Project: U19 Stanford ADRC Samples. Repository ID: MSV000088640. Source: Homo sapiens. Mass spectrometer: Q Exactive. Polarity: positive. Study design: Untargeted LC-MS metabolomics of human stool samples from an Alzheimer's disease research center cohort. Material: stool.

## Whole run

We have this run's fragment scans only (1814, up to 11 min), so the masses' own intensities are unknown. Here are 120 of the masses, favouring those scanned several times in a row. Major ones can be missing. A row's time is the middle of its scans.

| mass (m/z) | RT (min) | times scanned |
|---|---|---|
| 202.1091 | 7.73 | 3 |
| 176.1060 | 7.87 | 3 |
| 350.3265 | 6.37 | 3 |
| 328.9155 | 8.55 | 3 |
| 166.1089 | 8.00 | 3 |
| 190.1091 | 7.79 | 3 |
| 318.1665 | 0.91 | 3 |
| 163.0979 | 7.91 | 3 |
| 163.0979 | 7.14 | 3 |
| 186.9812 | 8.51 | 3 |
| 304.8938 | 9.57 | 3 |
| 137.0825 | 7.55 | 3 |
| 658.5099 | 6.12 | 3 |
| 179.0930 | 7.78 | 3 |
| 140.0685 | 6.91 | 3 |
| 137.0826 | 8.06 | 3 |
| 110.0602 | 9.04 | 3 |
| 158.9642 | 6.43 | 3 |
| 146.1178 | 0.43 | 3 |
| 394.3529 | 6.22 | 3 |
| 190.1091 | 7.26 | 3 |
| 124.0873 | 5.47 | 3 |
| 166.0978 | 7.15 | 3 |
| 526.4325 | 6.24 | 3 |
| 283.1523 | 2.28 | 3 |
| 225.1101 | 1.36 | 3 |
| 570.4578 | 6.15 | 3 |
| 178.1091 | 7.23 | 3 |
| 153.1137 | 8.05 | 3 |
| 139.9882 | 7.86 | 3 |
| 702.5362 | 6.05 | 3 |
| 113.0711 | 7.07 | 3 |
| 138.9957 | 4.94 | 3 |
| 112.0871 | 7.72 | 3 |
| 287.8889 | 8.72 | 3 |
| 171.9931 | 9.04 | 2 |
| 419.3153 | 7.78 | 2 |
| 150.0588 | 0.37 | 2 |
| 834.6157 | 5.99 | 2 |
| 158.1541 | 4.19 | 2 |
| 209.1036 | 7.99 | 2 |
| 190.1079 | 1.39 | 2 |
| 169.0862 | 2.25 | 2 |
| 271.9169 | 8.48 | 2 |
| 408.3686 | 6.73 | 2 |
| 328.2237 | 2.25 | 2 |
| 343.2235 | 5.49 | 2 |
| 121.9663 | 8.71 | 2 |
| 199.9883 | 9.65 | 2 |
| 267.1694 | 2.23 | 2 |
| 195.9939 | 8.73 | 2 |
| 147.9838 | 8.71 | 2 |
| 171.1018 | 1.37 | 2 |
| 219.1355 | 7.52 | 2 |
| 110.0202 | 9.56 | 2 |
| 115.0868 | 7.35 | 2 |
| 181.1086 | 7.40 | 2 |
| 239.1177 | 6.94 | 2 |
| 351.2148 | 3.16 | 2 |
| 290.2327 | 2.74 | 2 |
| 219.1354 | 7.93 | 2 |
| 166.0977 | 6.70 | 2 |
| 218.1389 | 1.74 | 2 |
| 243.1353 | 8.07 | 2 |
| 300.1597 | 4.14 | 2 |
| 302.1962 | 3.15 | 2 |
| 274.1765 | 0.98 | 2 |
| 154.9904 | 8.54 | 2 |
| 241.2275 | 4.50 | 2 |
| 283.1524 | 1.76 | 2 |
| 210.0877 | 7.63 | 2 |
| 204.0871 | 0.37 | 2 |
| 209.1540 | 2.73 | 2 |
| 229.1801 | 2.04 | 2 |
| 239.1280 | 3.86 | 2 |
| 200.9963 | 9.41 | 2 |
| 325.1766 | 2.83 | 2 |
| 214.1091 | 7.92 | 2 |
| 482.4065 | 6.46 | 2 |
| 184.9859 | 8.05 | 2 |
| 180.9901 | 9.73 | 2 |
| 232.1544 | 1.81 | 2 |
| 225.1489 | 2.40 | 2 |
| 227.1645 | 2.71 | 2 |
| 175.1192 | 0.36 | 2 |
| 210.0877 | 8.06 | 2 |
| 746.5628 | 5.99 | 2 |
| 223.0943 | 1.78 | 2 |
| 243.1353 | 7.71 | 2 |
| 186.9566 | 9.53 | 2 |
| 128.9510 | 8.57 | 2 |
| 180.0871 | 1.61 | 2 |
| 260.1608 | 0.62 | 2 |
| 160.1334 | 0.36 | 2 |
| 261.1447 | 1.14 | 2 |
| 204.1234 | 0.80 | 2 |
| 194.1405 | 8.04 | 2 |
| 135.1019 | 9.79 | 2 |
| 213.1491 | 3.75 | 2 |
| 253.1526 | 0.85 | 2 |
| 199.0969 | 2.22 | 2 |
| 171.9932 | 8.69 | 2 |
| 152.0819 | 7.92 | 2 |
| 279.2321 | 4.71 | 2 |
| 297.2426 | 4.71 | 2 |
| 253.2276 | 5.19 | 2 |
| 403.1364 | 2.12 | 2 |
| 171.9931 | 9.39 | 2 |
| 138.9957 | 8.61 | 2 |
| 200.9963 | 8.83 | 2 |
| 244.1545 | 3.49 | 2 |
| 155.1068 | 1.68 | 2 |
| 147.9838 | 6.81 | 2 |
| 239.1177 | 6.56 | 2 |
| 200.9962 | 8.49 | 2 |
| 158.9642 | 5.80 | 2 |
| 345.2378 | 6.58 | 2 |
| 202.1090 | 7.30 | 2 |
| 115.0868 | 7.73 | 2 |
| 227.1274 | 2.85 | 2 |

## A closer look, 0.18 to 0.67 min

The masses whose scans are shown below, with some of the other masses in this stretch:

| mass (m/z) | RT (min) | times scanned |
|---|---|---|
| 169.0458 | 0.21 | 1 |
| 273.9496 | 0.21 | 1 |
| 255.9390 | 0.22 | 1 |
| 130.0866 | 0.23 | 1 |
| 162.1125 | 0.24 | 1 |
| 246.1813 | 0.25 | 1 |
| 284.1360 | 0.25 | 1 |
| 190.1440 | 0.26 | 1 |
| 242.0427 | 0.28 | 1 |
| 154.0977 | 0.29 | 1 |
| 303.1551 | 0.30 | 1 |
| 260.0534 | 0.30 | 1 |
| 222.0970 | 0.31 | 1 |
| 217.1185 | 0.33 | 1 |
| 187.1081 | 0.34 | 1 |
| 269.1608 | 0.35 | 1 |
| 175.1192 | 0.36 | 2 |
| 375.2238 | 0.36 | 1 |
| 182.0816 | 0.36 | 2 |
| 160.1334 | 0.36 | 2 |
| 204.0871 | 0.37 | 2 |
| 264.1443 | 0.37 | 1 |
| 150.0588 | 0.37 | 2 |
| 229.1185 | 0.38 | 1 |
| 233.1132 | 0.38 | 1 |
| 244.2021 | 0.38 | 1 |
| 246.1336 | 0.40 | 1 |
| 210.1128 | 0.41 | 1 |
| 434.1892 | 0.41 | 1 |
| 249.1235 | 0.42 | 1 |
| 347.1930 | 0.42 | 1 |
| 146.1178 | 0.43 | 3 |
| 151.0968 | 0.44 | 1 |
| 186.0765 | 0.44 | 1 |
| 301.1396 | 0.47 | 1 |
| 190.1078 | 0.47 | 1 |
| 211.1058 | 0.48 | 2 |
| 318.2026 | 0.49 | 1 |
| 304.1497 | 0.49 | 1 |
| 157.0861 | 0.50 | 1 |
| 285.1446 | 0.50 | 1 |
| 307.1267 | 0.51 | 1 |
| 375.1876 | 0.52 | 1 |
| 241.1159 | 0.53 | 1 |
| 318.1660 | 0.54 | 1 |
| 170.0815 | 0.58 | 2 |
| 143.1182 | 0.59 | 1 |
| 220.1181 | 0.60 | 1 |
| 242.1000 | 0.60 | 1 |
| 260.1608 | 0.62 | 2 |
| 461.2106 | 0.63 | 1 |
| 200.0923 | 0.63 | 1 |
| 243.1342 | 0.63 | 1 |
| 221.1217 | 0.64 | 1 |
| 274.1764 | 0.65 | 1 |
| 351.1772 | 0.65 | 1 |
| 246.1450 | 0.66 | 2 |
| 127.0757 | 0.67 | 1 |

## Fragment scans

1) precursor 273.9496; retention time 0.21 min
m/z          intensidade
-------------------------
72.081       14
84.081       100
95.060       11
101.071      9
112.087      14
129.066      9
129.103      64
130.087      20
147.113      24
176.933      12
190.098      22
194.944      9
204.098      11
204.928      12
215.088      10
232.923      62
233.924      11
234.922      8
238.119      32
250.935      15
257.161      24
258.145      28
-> Reads as inorganic or metal-containing ion. This scan alone may not settle the call.

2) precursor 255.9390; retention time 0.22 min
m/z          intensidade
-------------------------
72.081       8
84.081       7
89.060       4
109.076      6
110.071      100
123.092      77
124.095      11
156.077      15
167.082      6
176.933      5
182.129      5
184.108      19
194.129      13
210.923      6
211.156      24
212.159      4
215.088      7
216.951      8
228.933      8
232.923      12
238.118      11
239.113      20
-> Reads as inorganic or metal-containing ion. This scan alone may not settle the call.

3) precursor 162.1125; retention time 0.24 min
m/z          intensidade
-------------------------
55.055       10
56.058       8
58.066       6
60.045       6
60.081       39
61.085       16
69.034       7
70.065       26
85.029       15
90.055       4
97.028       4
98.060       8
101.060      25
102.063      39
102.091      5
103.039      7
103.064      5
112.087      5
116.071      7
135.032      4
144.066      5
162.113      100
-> Ion formula C7H16NO3+; adduct and structure open.
Peaks:
  55.055: C4H7+ (loss of C3H9NO3)
  58.066: C3H8N+ (loss of C4H8O3)
  60.045: C2H6NO+ (loss of C5H10O2)
  60.081: C3H10N+ (loss of C4H6O3)
  69.034: C4H5O+
  70.065: C4H8N+ (loss of C3H8O3)
  85.029: C4H5O2+
  90.055: C3H8NO2+ (loss of C4H8O)
  98.060: C5H8NO+
  101.060: C5H9O2+ (loss of C2H7NO)
  102.091: C5H12NO+ (loss of C2H4O2)
  103.039: C4H7O3+ (loss of C3H9N)
  116.071: C5H10NO2+ (loss of C2H6O)
  162.113: precursor

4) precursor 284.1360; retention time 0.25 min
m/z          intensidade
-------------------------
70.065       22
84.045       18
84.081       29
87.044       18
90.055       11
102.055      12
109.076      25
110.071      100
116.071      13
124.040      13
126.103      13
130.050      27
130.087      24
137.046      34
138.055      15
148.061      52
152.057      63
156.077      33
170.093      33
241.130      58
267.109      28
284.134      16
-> C11H18N5O4+; most likely C11H17N5O4 as [M+H]+. No structure assigned. Class: Carboxylic acids and derivatives.
Peaks:
  70.065: C4H8N+
  84.045: C4H6NO+
  84.081: C5H10N+
  87.044: C4H7O2+ (loss of C7H11N5O2)
  90.055: C3H8NO2+ (loss of C8H10N4O2)
  102.055: C4H8NO2+ (loss of C7H10N4O2)
  109.076: C6H9N2+ (loss of C5H9N3O4)
  110.071: C5H8N3+ (loss of C6H10N2O4)
  116.071: C5H10NO2+ (loss of C6H8N4O2)
  124.040: C6H6NO2+ (loss of C5H12N4O2)
  126.103: C6H12N3+ (loss of C5H6N2O4)
  130.050: C5H8NO3+ (loss of C6H10N4O)
  130.087: C6H12NO2+ (loss of C5H6N4O2)
  137.046: C5H5N4O+ (loss of C6H13NO3)
  138.055: C7H8NO2+ (loss of C4H10N4O2)
  148.061: C5H10NO4+ (loss of C6H8N4)
  152.057: C5H6N5O+ (loss of C6H12O3)
  156.077: C6H10N3O2+ (loss of C5H8N2O2)
  170.093: C7H12N3O2+ (loss of C4H6N2O2)
  241.130: C10H17N4O3+ (loss of HNCO)
  267.109: C11H15N4O4+ (loss of NH3)
  284.134: precursor

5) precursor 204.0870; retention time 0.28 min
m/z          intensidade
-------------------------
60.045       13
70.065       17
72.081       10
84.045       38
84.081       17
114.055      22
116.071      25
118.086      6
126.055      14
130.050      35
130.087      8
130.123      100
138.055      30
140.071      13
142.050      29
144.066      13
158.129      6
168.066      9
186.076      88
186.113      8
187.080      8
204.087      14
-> C8H14NO5+; most likely C8H13NO5 as [M+H]+. No structure assigned.
Peaks:
  60.045: C2H6NO+ (loss of C6H8O4)
  70.065: C4H8N+ (loss of C4H6O5)
  72.081: C4H10N+ (loss of C4H4O5)
  84.045: C4H6NO+ (loss of C4H8O4)
  84.081: C5H10N+ (loss of C3H4O5)
  114.055: C5H8NO2+ (loss of C3H6O3)
  116.071: C5H10NO2+ (loss of C3H4O3)
  118.086: C5H12NO2+ (loss of C3H2O3)
  126.055: C6H8NO2+ (loss of C2H6O3)
  130.050: C5H8NO3+ (loss of C3H6O2)
  130.087: C6H12NO2+ (loss of C2H2O3)
  138.055: C7H8NO2+
  140.071: C7H10NO2+ (loss of CH2O2 + H2O)
  142.050: C6H8NO3+ (loss of C2H6O2)
  144.066: C6H10NO3+ (loss of C2H4O2)
  168.066: C8H10NO3+ (loss of 2 H2O)
  186.076: C8H12NO4+ (loss of H2O)
  204.087: precursor

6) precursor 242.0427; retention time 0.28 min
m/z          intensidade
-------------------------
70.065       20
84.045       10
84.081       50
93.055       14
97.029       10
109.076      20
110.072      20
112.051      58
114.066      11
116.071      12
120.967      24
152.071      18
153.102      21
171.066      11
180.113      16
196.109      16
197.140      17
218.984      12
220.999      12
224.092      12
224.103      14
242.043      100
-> Ion formula C8H13KNO5+; adduct and structure open. Another ion of the same compound would help confirm this.

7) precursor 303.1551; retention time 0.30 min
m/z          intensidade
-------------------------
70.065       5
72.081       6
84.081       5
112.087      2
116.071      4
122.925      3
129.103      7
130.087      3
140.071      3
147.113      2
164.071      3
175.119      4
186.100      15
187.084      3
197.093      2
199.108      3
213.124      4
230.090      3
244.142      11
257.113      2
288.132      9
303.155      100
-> Neutral losses: C2H6O to 257.113. Fragments with one fitting formula: 147.113 C6H15N2O2+, 140.071 C7H10NO2+, 130.087 C6H12NO2+, 129.103 C6H13N2O+, 116.071 C5H10NO2+, 112.087 C5H10N3+, 84.081 C5H10N+, 72.081 C4H10N+, 70.065 C4H8N+. Possible markers: 84.081 (lysine or pipecolate immonium), 70.065 (proline immonium). Candidate ion formulas, none certain: C13H23N2O6+, score 0.46. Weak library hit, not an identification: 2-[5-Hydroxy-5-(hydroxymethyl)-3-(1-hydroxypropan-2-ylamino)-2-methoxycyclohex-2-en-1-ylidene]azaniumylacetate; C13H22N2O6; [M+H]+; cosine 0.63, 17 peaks.

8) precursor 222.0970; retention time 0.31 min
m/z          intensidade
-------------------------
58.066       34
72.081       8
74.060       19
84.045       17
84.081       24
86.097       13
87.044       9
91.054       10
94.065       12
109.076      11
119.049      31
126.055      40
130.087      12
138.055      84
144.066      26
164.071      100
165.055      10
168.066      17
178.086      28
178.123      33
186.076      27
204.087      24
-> Tentative composition C8H16NO6+. Class: Organooxygen compounds.
Structure candidates for C8H15NO6 [M+H]+, most likely first:
  N-acetylglucosamine, CC(=O)NC1C(O)OC(CO)C(O)C1O (0.26)
  CC(=O)NC1C(O)C(O)OC(CO)C1O (0.03)
  not listed (0.71)
Peaks:
  58.066: C3H8N+ (loss of C5H8O6)
  72.081: C4H10N+ (loss of C4H6O6)
  74.060: C3H8NO+ (loss of C5H8O5)
  84.045: C4H6NO+ (loss of C4H10O5)
  84.081: C5H10N+ (loss of C3H6O6)
  86.097: C5H12N+ (loss of C3H4O6)
  87.044: C4H7O2+ (loss of C4H9NO4)
  91.054: C7H7+
  94.065: C6H8N+
  126.055: C6H8NO2+
  130.087: C6H12NO2+ (loss of C2H4O4)
  138.055: C7H8NO2+
  144.066: C6H10NO3+ (loss of C2H6O3)
  168.066: C8H10NO3+ (loss of 3 H2O)
  186.076: C8H12NO4+ (loss of 2 H2O)
  204.087: C8H14NO5+ (loss of H2O)

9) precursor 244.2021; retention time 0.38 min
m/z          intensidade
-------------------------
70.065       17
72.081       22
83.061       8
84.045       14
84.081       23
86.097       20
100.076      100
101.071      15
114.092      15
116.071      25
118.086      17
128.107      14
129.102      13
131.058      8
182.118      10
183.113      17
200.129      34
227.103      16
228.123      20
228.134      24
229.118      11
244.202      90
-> Fragments with one fitting formula: 129.102 C6H13N2O+, 128.107 C7H14NO+, 118.086 C5H12NO2+, 116.071 C5H10NO2+, 114.092 C6H12NO+, 101.071 C4H9N2O+, 100.076 C5H10NO+, 86.097 C5H12N+, 84.081 C5H10N+, 84.045 C4H6NO+, 83.061 C4H7N2+, 72.081 C4H10N+, 70.065 C4H8N+. Possible markers: 86.097 (leucine or isoleucine immonium), 84.081 (lysine or pipecolate immonium), 70.065 (proline immonium).

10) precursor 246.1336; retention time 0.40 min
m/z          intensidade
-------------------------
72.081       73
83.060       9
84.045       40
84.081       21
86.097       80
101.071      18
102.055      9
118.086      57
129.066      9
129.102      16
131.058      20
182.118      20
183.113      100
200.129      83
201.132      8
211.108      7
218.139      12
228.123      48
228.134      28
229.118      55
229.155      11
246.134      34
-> Ion formula C11H20NO5+; adduct and structure open. Class: Carboxylic acids and derivatives.
Peaks:
  72.081: C4H10N+ (loss of C7H10O5)
  84.045: C4H6NO+ (loss of C7H14O4)
  84.081: C5H10N+ (loss of C6H10O5)
  86.097: C5H12N+ (loss of C6H8O5)
  102.055: C4H8NO2+ (loss of C7H12O3)
  118.086: C5H12NO2+ (loss of C6H8O3)
  182.118: C10H16NO2+ (loss of CH2O2 + H2O)
  200.129: C10H18NO3+ (loss of CH2O2)
  218.139: C10H20NO4+ (loss of CO)
  228.123: C11H18NO4+ (loss of H2O)
  246.134: precursor

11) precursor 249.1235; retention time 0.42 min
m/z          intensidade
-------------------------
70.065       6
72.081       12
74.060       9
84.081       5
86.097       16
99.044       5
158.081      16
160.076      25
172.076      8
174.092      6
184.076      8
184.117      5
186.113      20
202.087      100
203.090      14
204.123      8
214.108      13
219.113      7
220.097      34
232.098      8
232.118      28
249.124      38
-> Tentative composition C13H17N2O3+. Another ion of the same compound would help confirm this.
Peaks:
  70.065: C4H8N+ (loss of C9H9NO3)
  72.081: C4H10N+ (loss of C9H7NO3)
  74.060: C3H8NO+ (loss of C10H9NO2)
  84.081: C5H10N+ (loss of C8H7NO3)
  86.097: C5H12N+ (loss of C8H5NO3)
  99.044: C5H7O2+ (loss of C8H10N2O)
  158.081: C7H12NO3+ (loss of C6H5N)
  160.076: C10H10NO+ (loss of C3H7NO2)
  172.076: C11H10NO+ (loss of C2H7NO2)
  174.092: C11H12NO+ (loss of C2H5NO2)
  184.076: C12H10NO+
  202.087: C12H12NO2+ (loss of CH5NO)
  219.113: C12H15N2O2+ (loss of CH2O)
  220.097: C12H14NO3+ (loss of CH3N)
  232.098: C13H14NO3+ (loss of NH3)
  249.124: precursor

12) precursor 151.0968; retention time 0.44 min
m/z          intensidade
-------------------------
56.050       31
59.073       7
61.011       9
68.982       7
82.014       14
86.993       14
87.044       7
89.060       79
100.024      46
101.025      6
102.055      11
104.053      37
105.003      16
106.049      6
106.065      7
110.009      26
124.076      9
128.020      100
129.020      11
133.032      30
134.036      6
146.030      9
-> Ion formula C6H15O4+; adduct and structure open. Much of the strong signal is not assigned to this ion.

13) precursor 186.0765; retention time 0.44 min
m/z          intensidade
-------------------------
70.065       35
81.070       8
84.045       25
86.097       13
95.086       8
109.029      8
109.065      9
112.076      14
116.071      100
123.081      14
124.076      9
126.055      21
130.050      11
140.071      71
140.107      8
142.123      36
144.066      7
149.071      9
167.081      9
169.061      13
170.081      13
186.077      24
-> Elutes with scan 5, and the two masses fit one molecule, C8H13NO5, as [M+H]+ there and [M+H-H2O]+ here. The ion is then C8H12NO4+.
Structure candidates for C8H11NO4 [M+H]+, most likely first:
  1-(2-oxopropanoyl)pyrrolidine-2-carboxylic acid, CC(=O)C(=O)N1CCCC1C(=O)O (0.19)
  not listed (0.81)
Peaks:
  70.065: C4H8N+ (loss of C4H4O4)
  81.070: C6H9+ (loss of C2H3NO4)
  84.045: C4H6NO+ (loss of C4H6O3)
  86.097: C5H12N+ (loss of C3O4)
  95.086: C7H11+ (loss of CHNO4)
  109.029: C6H5O2+ (loss of C2H7NO2)
  109.065: C7H9O+ (loss of CH3NO3)
  112.076: C6H10NO+ (loss of C2H2O3)
  116.071: C5H10NO2+ (loss of C3H2O2)
  124.076: C7H10NO+ (loss of CH2O3)
  126.055: C6H8NO2+ (loss of C2H4O2)
  130.050: C5H8NO3+ (loss of C3H4O)
  140.071: C7H10NO2+ (loss of CH2O2)
  144.066: C6H10NO3+ (loss of C2H2O)
  186.077: precursor

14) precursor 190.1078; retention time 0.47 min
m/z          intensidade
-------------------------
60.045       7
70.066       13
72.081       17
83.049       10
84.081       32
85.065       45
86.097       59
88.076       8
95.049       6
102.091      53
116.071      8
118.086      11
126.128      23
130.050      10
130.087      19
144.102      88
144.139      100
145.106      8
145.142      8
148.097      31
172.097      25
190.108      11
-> Ion formula C8H16NO4+; adduct and structure open. Class: Carboxylic acids and derivatives.
Peaks:
  60.045: C2H6NO+ (loss of C6H10O3)
  70.066: C4H8N+ (loss of C4H8O4)
  72.081: C4H10N+ (loss of C4H6O4)
  83.049: C5H7O+ (loss of C3H9NO3)
  84.081: C5H10N+ (loss of C3H6O4)
  85.065: C5H9O+ (loss of C3H7NO3)
  86.097: C5H12N+ (loss of C3H4O4)
  88.076: C4H10NO+ (loss of C4H6O3)
  95.049: C6H7O+
  102.091: C5H12NO+ (loss of C3H4O3)
  116.071: C5H10NO2+ (loss of C3H6O2)
  118.086: C5H12NO2+ (loss of C3H4O2)
  130.050: C5H8NO3+ (loss of C3H8O)
  130.087: C6H12NO2+ (loss of C2H4O2)
  144.102: C7H14NO2+ (loss of CH2O2)
  148.097: C6H14NO3+ (loss of C2H2O)
  172.097: C8H14NO3+ (loss of H2O)
  190.108: precursor

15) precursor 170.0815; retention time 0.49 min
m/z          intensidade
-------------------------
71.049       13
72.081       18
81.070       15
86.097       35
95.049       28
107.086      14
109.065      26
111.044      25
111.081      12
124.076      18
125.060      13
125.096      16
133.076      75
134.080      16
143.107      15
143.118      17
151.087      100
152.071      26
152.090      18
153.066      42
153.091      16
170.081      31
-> Tentative composition C8H12NO3+.

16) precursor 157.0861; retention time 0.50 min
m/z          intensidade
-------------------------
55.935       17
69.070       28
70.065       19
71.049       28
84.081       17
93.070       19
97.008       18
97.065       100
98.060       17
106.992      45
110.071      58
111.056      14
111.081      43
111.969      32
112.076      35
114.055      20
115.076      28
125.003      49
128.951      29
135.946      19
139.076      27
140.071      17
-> Neutral losses: H2O to 139.076, C2H2O to 115.076, CH2O2 to 111.081, C2H4O2 to 97.065. Fragments with one fitting formula: 139.076 C8H11O2+, 115.076 C6H11O2+, 114.055 C5H8NO2+, 112.076 C6H10NO+, 111.081 C7H11O+, 111.056 C5H7N2O+, 110.071 C5H8N3+, 98.060 C5H8NO+, 97.065 C6H9O+, 93.070 C7H9+, 84.081 C5H10N+, 71.049 C4H7O+, 69.070 C5H9+. Possible markers: 110.071 (histidine immonium), 84.081 (lysine or pipecolate immonium).

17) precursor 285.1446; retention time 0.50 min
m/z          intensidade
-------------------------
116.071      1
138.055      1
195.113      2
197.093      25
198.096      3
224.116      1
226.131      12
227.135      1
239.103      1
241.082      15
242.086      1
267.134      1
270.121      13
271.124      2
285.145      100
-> Palythene, C13H20N2O5, [M+H]+, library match (level 2). SMILES CC=CNC1=C(OC)C(=NCC(=O)O)CC(O)(CO)C1 Ambiguous: CCC=NC1=C(OC)C(=NCC(=O)O)CC(O)(CO)C1 fits too.
Peaks:
  138.055: C7H8NO2+ (loss of C6H13NO3)
  195.113: C10H15N2O2+ (loss of C3H6O3)
  197.093: C9H13N2O3+ (loss of C4H8O2)
  226.131: C11H18N2O3+•
  239.103: C11H15N2O4+ (loss of C2H6O)
  241.082: C10H13N2O5+ (loss of C3H8)
  267.134: C13H19N2O4+ (loss of H2O)
  270.121: C12H18N2O5+•
  285.145: precursor

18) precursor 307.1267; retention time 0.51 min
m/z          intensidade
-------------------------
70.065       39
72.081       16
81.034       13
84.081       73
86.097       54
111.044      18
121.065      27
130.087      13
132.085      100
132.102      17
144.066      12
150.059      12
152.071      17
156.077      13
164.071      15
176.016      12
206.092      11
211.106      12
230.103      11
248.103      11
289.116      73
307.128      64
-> Elutes with scan 17, and the two masses fit one molecule, C13H20N2O5, as [M+H]+ there and [M+Na]+ here. That would make the ion C13H20N2NaO5+.
Peaks:
  70.065: C4H8N+
  72.081: C4H10N+
  81.034: C5H5O+
  84.081: C5H10N+
  86.097: C5H12N+
  111.044: C6H7O2+ (loss of C7H13N2NaO3)
  121.065: C8H9O+ (loss of C5H11N2NaO4)
  130.087: C6H12NO2+ (loss of C7H8NNaO3)
  132.102: C6H14NO2+ (loss of C7H6NNaO3)
  144.066: C6H10NO3+ (loss of C7H10NNaO2)
  152.071: C8H10NO2+ (loss of C5H10NNaO3)
  164.071: C9H10NO2+ (loss of C4H10NNaO3)
  211.106: C8H16N2NaO3+ (loss of C5H4O2)
  230.103: C10H16NO5+ (loss of C3H4NNa)
  248.103: C12H17NaO4+•
  289.116: C13H18N2NaO4+ (loss of H2O)
  307.128: precursor

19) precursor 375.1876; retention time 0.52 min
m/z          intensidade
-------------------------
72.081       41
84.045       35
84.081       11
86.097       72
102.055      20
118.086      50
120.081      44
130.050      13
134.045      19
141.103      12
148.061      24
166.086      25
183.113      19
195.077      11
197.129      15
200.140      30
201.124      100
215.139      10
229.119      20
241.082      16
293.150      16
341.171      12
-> Tentative composition C15H27N4O7+.
Structure candidates for C15H26N4O7 [M+H]+, most likely first:
  Asp-Ile-Gln, CCC(C)C(NC(=O)C(N)CC(=O)O)C(=O)NC(CCC(N)=O)C(=O)O (0.11)
  Asp-Leu-Gln, CC(C)CC(NC(=O)C(N)CC(=O)O)C(=O)NC(CCC(N)=O)C(=O)O (0.04)
  CCC(C)C(NC(=O)C(N)CC(=O)O)C(=O)NC(CCC(=O)O)C(N)=O (in silico) (0.04)
  not listed (0.81)
Peaks:
  72.081: C4H10N+
  84.045: C4H6NO+
  84.081: C5H10N+
  86.097: C5H12N+
  102.055: C4H8NO2+
  118.086: C5H12NO2+
  120.081: C8H10N+
  130.050: C5H8NO3+
  134.045: C4H8NO4+
  141.103: C7H13N2O+
  148.061: C5H10NO4+
  166.086: C9H12NO2+
  183.113: C9H15N2O2+ (loss of C6H12N2O5)
  195.077: C9H11N2O3+ (loss of C6H16N2O4)
  197.129: C10H17N2O2+ (loss of C5H10N2O5)
  200.140: C9H18N3O2+ (loss of C6H9NO5)
  201.124: C9H17N2O3+ (loss of C6H10N2O4)
  215.139: C10H19N2O3+ (loss of C5H8N2O4)
  229.119: C10H17N2O4+ (loss of C5H10N2O3)
  241.082: C10H13N2O5+ (loss of C5H14N2O2)

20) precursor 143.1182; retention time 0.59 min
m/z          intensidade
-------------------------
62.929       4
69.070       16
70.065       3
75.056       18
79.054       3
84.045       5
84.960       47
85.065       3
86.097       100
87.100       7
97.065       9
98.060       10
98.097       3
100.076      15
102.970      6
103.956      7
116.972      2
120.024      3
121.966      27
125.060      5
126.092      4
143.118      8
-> Tentative composition C7H15N2O+.
Peaks:
  69.070: C5H9+ (loss of C2H6N2O)
  75.056: C2H7N2O+ (loss of C5H8)
  84.045: C4H6NO+ (loss of C3H9N)
  86.097: C5H12N+ (loss of C2H3NO)
  97.065: C6H9O+ (loss of CH6N2)
  98.060: C5H8NO+ (loss of C2H7N)
  100.076: C5H10NO+ (loss of C2H5N)
  126.092: C7H12NO+ (loss of NH3)
  143.118: precursor

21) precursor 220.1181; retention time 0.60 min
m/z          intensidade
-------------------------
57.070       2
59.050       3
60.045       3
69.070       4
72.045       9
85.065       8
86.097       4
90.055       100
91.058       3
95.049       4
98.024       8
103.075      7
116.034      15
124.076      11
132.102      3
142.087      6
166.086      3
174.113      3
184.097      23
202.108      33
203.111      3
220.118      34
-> Level 2: pantothenic acid | C9H17NO5 | [M+H]+ | CC(C)(CO)C(O)C(=O)NCCC(=O)O.
Peaks:
  57.070: C4H9+ (loss of C5H9NO5)
  59.050: C3H7O+ (loss of C6H11NO4)
  69.070: C5H9+ (loss of C4H9NO5)
  72.045: C3H6NO+ (loss of C6H12O4)
  85.065: C5H9O+ (loss of C4H9NO4)
  86.097: C5H12N+ (loss of C4H6O5)
  90.055: C3H8NO2+ (loss of C6H10O3)
  95.049: C6H7O+
  98.024: C4H4NO2+
  103.075: C5H11O2+ (*C(O)C(C)(C)CO)
  116.034: C4H6NO3+ (*C(=O)NCCC(=O)O)
  124.076: C7H10NO+
  142.087: C7H12NO2+ (loss of C2H6O3)
  166.086: C9H12NO2+ (loss of 3 H2O)
  174.113: C8H16NO3+ (loss of CH2O2)
  184.097: C9H14NO3+ (loss of 2 H2O)
  202.108: C9H16NO4+ (loss of H2O)
  220.118: precursor

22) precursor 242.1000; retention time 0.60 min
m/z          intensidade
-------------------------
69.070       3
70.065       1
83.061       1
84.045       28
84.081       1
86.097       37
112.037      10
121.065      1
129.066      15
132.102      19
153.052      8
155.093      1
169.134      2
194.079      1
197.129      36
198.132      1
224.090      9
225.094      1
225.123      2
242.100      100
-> Appears at about the same time as scan 21, and the two masses fit one molecule, C9H17NO5, as [M+H]+ there and [M+Na]+ here. Tentatively pantothenic acid, CC(C)(CO)C(O)C(=O)NCCC(=O)O (C9H17NO5, [M+Na]+).
Structure candidates for C9H17NO5 [M+Na]+, most likely first:
  pantothenic acid, CC(C)(CO)C(O)C(=O)NCCC(=O)O (0.60)
  not listed (0.40)
Peaks:
  69.070: C5H9+ (loss of C4H8NNaO5)
  84.045: C4H6NO+ (loss of C5H11NaO4)
  86.097: C5H12N+ (loss of C4H5NaO5)
  112.037: C3H7NNaO2+ (loss of C6H10O3)
  132.102: C6H14NO2+ (loss of C3H3NaO3)
  153.052: C6H10NaO3+ (loss of C3H7NO2)
  224.090: C9H15NNaO4+ (loss of H2O)
  242.100: precursor

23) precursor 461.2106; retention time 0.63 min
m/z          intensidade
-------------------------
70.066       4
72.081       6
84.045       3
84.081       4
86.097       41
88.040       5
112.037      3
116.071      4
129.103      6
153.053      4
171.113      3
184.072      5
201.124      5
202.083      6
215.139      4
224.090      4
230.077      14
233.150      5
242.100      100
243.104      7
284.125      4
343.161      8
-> Appears at about the same time as scan 21, and together they fit one molecule, C9H17NO5, as [M+H]+ there and [2M+Na]+ here. So this ion is probably C18H34N2NaO10+.
Peaks:
  72.081: C4H10N+
  86.097: C5H12N+
  88.040: C3H6NO2+
  116.071: C5H10NO2+
  129.103: C6H13N2O+
  224.090: C9H15NNaO4+
  233.150: C10H21N2O4+
  242.100: C9H17NNaO5+
  343.161: C13H27O10+ (loss of C5H7N2Na)

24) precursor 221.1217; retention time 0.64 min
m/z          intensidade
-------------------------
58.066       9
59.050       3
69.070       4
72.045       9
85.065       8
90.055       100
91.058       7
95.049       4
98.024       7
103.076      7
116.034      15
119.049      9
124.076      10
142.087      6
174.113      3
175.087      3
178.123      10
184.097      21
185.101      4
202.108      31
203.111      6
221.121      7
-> [M+H]+ of C9H17NO5, probably pantothenic acid, CC(C)(CO)C(O)C(=O)NCCC(=O)O. What was isolated is the M+1 isotope of that ion.

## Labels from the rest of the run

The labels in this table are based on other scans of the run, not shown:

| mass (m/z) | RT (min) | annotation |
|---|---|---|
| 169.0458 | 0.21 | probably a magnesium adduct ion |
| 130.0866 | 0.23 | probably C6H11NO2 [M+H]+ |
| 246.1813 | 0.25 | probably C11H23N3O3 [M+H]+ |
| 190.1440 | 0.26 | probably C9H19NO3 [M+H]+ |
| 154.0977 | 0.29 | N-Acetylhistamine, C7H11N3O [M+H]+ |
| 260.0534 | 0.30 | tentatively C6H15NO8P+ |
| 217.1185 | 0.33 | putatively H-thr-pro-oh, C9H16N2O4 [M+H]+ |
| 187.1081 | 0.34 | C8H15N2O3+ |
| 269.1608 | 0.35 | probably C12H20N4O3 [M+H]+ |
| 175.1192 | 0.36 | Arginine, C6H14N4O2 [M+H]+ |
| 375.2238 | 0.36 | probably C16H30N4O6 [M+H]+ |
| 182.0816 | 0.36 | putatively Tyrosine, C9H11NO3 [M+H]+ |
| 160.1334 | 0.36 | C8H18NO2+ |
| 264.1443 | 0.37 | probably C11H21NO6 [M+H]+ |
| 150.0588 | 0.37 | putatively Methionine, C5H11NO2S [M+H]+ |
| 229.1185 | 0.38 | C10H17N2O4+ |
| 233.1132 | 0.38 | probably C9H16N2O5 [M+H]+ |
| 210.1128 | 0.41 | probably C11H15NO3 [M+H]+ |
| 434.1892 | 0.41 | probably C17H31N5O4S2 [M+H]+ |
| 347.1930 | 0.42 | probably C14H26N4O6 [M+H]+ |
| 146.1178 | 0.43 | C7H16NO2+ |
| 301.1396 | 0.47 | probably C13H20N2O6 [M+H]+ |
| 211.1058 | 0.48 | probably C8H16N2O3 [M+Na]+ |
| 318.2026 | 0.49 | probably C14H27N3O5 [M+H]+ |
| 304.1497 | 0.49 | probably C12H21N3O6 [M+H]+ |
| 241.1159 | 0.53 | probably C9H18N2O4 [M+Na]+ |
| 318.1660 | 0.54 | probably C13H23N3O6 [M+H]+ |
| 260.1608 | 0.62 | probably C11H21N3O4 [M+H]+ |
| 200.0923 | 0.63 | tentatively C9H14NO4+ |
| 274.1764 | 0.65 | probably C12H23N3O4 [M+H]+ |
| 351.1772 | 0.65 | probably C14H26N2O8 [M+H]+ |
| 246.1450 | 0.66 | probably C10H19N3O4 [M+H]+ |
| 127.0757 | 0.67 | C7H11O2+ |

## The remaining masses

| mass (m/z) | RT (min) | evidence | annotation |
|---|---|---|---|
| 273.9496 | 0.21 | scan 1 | probably an inorganic or metal-containing ion |
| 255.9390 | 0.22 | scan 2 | probably an inorganic or metal-containing ion |
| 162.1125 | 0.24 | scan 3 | C7H16NO3+ |
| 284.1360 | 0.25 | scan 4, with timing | probably C11H17N5O4 [M+H]+, though it may just be [M+K]+ of the molecule that gives 246.1813 (C11H23N3O3) |
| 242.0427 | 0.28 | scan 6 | probably C8H13KNO5+ |
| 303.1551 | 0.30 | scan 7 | unknown |
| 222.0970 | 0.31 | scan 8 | tentatively C8H16NO6+ |
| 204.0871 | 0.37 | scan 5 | probably C8H13NO5 [M+H]+ |
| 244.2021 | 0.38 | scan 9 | unknown |
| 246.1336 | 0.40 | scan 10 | C11H20NO5+ |
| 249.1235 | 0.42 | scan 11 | tentatively C13H17N2O3+ |
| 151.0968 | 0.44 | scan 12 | probably C6H15O4+ (the spectrum may be mixed) |
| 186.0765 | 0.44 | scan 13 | probably C8H11NO4 [M+H]+ |
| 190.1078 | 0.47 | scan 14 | C8H16NO4+ |
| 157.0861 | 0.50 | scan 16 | unknown |
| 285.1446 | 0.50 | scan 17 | putatively Palythene or an isomer, C13H20N2O5 [M+H]+ |
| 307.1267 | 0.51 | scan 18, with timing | probably [M+Na]+ of the molecule that gives 285.1446 (putatively Palythene or an isomer) |
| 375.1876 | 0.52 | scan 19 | tentatively C15H27N4O7+ |
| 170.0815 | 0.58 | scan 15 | tentatively C8H12NO3+ |
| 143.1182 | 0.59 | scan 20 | tentatively C7H15N2O+ |
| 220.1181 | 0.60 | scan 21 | putatively pantothenic acid, C9H17NO5 [M+H]+ |
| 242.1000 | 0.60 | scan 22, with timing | probably [M+Na]+ of the molecule that gives 220.1181 (putatively pantothenic acid) |
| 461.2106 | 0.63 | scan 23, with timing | probably [2M+Na]+ of the molecule that gives 220.1181 (putatively pantothenic acid) |
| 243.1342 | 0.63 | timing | probably [M+H-NH3]+ of the molecule that gives 260.1608 (C11H21N3O4) |
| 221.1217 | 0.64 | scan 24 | perhaps an isotope peak of C9H18NO5+ |

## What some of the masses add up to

- At 0.50 min, 2 masses probably come from one molecule, putatively Palythene or an isomer (C13H20N2O5): 285.1446 [M+H]+ and 307.1267 [M+Na]+.
- At 0.60 min, 3 masses probably come from one molecule, putatively pantothenic acid (C9H17NO5): 220.1181 [M+H]+, 242.1000 [M+Na]+ and 461.2106 [2M+Na]+.
- At 0.62 min, 2 masses probably come from one molecule, C11H21N3O4: 260.1608 [M+H]+ and 243.1342 [M+H-NH3]+.